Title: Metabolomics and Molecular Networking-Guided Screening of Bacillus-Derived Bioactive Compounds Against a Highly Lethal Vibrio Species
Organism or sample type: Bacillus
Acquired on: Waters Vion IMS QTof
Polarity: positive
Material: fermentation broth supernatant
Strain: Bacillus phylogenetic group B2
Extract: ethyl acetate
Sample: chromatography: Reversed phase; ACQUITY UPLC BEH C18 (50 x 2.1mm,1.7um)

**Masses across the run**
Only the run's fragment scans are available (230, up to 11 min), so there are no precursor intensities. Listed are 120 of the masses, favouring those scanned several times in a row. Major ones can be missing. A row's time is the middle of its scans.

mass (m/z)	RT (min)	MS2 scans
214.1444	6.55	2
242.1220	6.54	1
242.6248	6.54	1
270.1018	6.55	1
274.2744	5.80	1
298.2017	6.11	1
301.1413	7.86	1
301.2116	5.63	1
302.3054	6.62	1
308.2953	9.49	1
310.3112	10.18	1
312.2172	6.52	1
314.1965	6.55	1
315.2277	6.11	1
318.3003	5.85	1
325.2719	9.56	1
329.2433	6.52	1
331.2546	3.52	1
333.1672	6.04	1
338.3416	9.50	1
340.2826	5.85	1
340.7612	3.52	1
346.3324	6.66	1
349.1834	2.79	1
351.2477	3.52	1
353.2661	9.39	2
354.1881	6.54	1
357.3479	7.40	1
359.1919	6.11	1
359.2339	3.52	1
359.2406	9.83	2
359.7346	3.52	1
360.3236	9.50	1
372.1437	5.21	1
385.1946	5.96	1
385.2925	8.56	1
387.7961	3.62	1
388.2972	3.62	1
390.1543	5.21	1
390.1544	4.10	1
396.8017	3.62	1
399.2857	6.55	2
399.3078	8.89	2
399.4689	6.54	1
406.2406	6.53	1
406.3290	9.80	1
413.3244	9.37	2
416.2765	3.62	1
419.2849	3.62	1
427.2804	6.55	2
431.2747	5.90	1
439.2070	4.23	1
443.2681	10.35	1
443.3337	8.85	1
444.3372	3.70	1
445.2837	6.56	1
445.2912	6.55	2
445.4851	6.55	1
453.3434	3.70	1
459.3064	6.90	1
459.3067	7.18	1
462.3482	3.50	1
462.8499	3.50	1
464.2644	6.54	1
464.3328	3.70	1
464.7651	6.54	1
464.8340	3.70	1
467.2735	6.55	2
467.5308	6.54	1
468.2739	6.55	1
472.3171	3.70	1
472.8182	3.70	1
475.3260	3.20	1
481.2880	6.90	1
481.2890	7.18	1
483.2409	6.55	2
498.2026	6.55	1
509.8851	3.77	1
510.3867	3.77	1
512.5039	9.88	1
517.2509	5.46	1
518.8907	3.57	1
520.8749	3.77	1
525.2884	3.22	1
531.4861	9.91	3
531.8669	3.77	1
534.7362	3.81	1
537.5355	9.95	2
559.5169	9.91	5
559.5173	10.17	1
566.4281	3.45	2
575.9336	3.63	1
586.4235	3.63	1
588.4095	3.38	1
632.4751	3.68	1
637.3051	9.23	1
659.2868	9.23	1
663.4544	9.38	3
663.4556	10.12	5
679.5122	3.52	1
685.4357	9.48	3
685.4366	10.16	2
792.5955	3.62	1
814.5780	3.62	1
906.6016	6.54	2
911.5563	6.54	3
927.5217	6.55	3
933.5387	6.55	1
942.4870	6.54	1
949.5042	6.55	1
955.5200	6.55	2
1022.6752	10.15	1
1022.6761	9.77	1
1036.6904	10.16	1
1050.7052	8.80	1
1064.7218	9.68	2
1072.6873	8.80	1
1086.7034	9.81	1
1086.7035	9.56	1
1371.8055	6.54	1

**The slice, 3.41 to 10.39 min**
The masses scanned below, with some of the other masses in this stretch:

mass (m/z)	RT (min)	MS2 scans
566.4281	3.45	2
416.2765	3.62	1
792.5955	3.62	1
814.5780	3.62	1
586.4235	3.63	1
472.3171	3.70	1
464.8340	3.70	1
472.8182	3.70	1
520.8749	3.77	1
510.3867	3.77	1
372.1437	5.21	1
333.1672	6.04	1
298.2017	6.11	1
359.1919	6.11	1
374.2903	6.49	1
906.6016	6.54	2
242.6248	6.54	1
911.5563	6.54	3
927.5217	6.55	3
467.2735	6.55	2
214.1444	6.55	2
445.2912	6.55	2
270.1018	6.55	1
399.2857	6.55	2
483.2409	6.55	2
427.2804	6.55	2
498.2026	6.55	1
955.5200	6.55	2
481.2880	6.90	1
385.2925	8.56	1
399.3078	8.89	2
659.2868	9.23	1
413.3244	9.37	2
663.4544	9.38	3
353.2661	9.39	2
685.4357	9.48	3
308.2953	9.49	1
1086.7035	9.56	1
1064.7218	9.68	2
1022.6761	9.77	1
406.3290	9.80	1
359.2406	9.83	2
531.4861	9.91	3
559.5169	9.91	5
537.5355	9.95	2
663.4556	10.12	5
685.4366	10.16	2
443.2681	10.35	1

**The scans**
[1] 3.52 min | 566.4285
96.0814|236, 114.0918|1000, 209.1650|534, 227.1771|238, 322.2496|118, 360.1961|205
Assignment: Tentatively O=C1CCCCCNC(=O)CCCCCNC(=O)CCCCCNC(=O)CCCCCNC(=O)CCCCCN1 (C30H55N5O5, [M+H]+). A better scan would help confirm this. Confidence 0.52.
Possible structures for C30H55N5O5 [M+H]+ (probability): 0.52 O=C1CCCCCNC(=O)CCCCCNC(=O)CCCCCNC(=O)CCCCCNC(=O)CCCCCN1; 0.48 other

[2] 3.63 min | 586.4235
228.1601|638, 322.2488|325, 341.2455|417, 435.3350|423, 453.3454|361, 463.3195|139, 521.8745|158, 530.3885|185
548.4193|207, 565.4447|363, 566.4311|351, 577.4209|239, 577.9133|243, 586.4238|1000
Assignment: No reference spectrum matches. Formula candidates: C32H61NO6P+ 0.14.

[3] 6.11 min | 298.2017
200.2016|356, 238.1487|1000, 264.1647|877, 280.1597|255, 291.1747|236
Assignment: Best ion formula, uncertain: C16H28NO4+. A better scan would help confirm this. Some main peaks are unassigned, so the spectrum may be mixed.

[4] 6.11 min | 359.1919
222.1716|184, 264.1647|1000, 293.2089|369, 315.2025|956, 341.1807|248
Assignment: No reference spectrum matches. No confident formula. Precursor loses H2O to 341.1807, CO2 to 315.2025.

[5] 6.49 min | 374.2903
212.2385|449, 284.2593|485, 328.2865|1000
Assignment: Fragment formulas: 328.2865 C19H38NO3+, 284.2593 C17H34NO2+. Best ion formula, uncertain: C20H40NO5+. Confidence 0.89.
Possible structures for C20H36O5 [M+NH4]+ (probability): 0.26 PGF1alpha (LMFA03010137), CCCCCC(O)C=CC1C(O)CC(O)C1CCCCCCC(=O)O; 0.74 other

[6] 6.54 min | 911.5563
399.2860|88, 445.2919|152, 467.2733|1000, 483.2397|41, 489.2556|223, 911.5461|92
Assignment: Best ion formula, uncertain: C44H80N4NaO14+. This ion alone may not settle the call. Confidence 0.60.

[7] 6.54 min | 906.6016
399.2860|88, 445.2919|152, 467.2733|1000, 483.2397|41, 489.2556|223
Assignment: Best ion formula, uncertain: C44H84N5O14+. This ion alone may not settle the call. Confidence 0.67.

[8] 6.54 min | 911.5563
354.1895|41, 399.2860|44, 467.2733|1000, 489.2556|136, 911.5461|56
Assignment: Best ion formula, uncertain: C44H80N4NaO14+. This ion alone may not settle the call. Confidence 0.73.

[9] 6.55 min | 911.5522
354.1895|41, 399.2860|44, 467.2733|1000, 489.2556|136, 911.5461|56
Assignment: Best ion formula, uncertain: C44H80N4NaO14+. This ion alone may not settle the call. Confidence 0.62.

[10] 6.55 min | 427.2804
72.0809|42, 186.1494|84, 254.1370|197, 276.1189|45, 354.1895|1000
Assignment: Best ion formula, uncertain: C22H39N2O6+. Confidence 0.75. Likely class: Peptidomimetics. A better scan would help confirm this.

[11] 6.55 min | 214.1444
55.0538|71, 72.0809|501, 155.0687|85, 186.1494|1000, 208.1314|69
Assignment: The ion is C11H20NO3+. A better scan would help confirm this. Confidence 0.93.

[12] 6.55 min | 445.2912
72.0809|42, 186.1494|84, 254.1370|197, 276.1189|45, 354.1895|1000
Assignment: Best ion formula, uncertain: C22H41N2O7+. This ion alone may not settle the call. Some main peaks are unassigned, so the spectrum may be mixed.

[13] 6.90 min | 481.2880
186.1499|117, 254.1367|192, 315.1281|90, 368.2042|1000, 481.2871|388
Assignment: Assigned product ions: 368.2042 C17H31NNaO6+, 254.1367 C11H21NNaO4+, 186.1499 C10H20NO2+. Best ion formula, uncertain: C23H42N2NaO7+. Confidence 0.63.

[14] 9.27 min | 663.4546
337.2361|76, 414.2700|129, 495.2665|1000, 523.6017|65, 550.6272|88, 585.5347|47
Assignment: The ion is C42H64O4P+. A better scan would help confirm this. Confidence 0.91.
Possible structures for C42H63O4P [M+H]+ (probability): 0.25 Tris(2,4-di-tert-butylphenyl)phosphate, CC(C)(C)c1ccc(OP(=O)(Oc2ccc(C(C)(C)C)cc2C(C)(C)C)Oc2ccc(C(C)(C)C)cc2C(C)(C)C)c(C(C)(C)C)c1; 0.06 tris[3,5-di(butan-2-yl)phenyl] phosphate, CCC(C)c1cc(OP(=O)(Oc2cc(C(C)CC)cc(C(C)CC)c2)Oc2cc(C(C)CC)cc(C(C)CC)c2)cc(C(C)CC)c1; 0.69 other

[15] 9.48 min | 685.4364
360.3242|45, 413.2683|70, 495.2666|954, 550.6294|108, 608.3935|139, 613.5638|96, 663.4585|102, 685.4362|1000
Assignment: [M+Na]+ of C42H63O4P; a weak lead is Tris(2,4-di-tert-butylphenyl)phosphate, CC(C)(C)c1ccc(OP(=O)(Oc2ccc(C(C)(C)C)cc2C(C)(C)C)Oc2ccc(C(C)(C)C)cc2C(C)(C)C)c(C(C)(C)C)c1 or something close to it. A better scan would help confirm this. Confidence 0.67.
Possible structures for C42H63O4P [M+Na]+ (probability): 0.23 Tris(2,4-di-tert-butylphenyl)phosphate, CC(C)(C)c1ccc(OP(=O)(Oc2ccc(C(C)(C)C)cc2C(C)(C)C)Oc2ccc(C(C)(C)C)cc2C(C)(C)C)c(C(C)(C)C)c1; 0.77 other

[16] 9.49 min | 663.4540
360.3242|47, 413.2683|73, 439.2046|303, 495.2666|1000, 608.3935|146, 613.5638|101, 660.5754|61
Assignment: Fragments: 495.2666 C30H40O4P+, 439.2046 C26H32O4P+. C42H64O4P+; most likely C42H63O4P as [M+H]+. No structure assigned. Confidence 0.80.
Possible structures for C42H63O4P [M+H]+ (probability): 0.30 Tris(2,4-di-tert-butylphenyl)phosphate, CC(C)(C)c1ccc(OP(=O)(Oc2ccc(C(C)(C)C)cc2C(C)(C)C)Oc2ccc(C(C)(C)C)cc2C(C)(C)C)c(C(C)(C)C)c1; 0.04 tris(2,6-ditert-butylphenyl) phosphate, CC(C)(C)c1cccc(C(C)(C)C)c1OP(=O)(Oc1c(C(C)(C)C)cccc1C(C)(C)C)Oc1c(C(C)(C)C)cccc1C(C)(C)C; 0.04 CC(C)(C)c1cc(OP(=O)(Oc2ccc(C(C)(C)C)cc2C(C)(C)C)Oc2ccc(C(C)(C)C)cc2C(C)(C)C)cc(C(C)(C)C)c1; 0.62 other

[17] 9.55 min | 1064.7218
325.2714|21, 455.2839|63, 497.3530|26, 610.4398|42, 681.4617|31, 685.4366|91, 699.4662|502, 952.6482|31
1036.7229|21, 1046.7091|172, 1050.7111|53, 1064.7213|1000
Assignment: Fragments: 1050.7111 C54H96N7O13+, 1046.7091 C55H96N7O12+, 1036.7229 C54H98N7O12+, 325.2714 C16H33N6O+. Best ion formula, uncertain: C55H98N7O13+. Confidence 0.72. Likely class: Peptidomimetics.

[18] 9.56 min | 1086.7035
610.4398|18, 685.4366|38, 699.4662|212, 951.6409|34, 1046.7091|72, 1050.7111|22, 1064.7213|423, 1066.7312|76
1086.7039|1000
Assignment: Best ion formula, uncertain: C55H97N7NaO13+. This ion alone may not settle the call.

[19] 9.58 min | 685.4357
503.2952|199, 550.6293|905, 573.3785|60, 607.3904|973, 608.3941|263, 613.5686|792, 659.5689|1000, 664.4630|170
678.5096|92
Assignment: Best ion formula, uncertain: C42H63NaO4P+. A better scan would help confirm this. Some main peaks are unassigned, so the spectrum may be mixed.

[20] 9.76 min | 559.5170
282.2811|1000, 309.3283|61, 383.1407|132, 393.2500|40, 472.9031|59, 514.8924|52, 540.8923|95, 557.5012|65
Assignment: Best ion formula, uncertain: C34H68N2NaO2+. This ion alone may not settle the call.

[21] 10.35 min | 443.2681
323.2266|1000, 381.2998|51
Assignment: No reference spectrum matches. Formula candidates: C21H39N4O4S+ 0.09.

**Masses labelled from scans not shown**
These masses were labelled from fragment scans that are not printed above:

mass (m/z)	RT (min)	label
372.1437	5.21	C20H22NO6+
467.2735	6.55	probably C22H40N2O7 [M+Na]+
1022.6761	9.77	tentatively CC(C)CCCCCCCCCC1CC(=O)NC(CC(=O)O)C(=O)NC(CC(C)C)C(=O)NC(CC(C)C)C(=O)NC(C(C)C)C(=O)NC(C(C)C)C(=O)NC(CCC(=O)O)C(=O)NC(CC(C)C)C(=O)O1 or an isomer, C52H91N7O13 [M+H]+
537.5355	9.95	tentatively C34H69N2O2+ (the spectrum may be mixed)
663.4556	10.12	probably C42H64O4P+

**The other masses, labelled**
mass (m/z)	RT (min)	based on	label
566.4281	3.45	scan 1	tentatively O=C1CCCCCNC(=O)CCCCCNC(=O)CCCCCNC(=O)CCCCCNC(=O)CCCCCN1, C30H55N5O5 [M+H]+, usually a lab contaminant
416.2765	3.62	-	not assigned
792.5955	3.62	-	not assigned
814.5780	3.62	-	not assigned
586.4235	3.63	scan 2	not assigned
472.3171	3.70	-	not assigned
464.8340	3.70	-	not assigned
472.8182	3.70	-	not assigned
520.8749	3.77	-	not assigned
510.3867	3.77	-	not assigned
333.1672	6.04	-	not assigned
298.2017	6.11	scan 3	tentatively C16H28NO4+ (the spectrum may be mixed)
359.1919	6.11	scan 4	not assigned
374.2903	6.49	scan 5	tentatively C20H40NO5+
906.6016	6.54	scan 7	tentatively C44H84N5O14+
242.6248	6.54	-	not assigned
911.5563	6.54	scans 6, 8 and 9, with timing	probably [2M+Na]+ of the molecule that gives 467.2735 (C22H40N2O7)
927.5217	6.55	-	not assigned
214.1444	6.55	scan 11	probably C11H20NO3+
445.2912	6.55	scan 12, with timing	probably [M+H]+ of the molecule that gives 467.2735 (C22H40N2O7)
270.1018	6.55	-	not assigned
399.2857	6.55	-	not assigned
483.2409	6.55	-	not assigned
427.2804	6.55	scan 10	tentatively C22H39N2O6+
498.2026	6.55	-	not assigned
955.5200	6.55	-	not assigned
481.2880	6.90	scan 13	tentatively C23H42N2NaO7+
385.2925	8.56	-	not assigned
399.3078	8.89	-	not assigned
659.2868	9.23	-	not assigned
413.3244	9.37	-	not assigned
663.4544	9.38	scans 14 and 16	probably C42H63O4P [M+H]+
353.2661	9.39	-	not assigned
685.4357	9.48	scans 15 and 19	tentatively Tris(2,4-di-tert-butylphenyl)phosphate or an isomer, C42H63O4P [M+Na]+, usually a lab contaminant
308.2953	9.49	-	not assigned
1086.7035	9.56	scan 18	tentatively C55H97N7NaO13+
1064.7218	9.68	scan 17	tentatively C55H98N7O13+
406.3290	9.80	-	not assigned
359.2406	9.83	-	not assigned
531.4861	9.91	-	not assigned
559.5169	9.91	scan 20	tentatively C34H68N2NaO2+
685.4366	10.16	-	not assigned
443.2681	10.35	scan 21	not assigned

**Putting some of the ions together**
- At 6.55 min, 3 masses probably come from one molecule, C22H40N2O7: 467.2735 [M+Na]+, 445.2912 [M+H]+ and 911.5563 [2M+Na]+.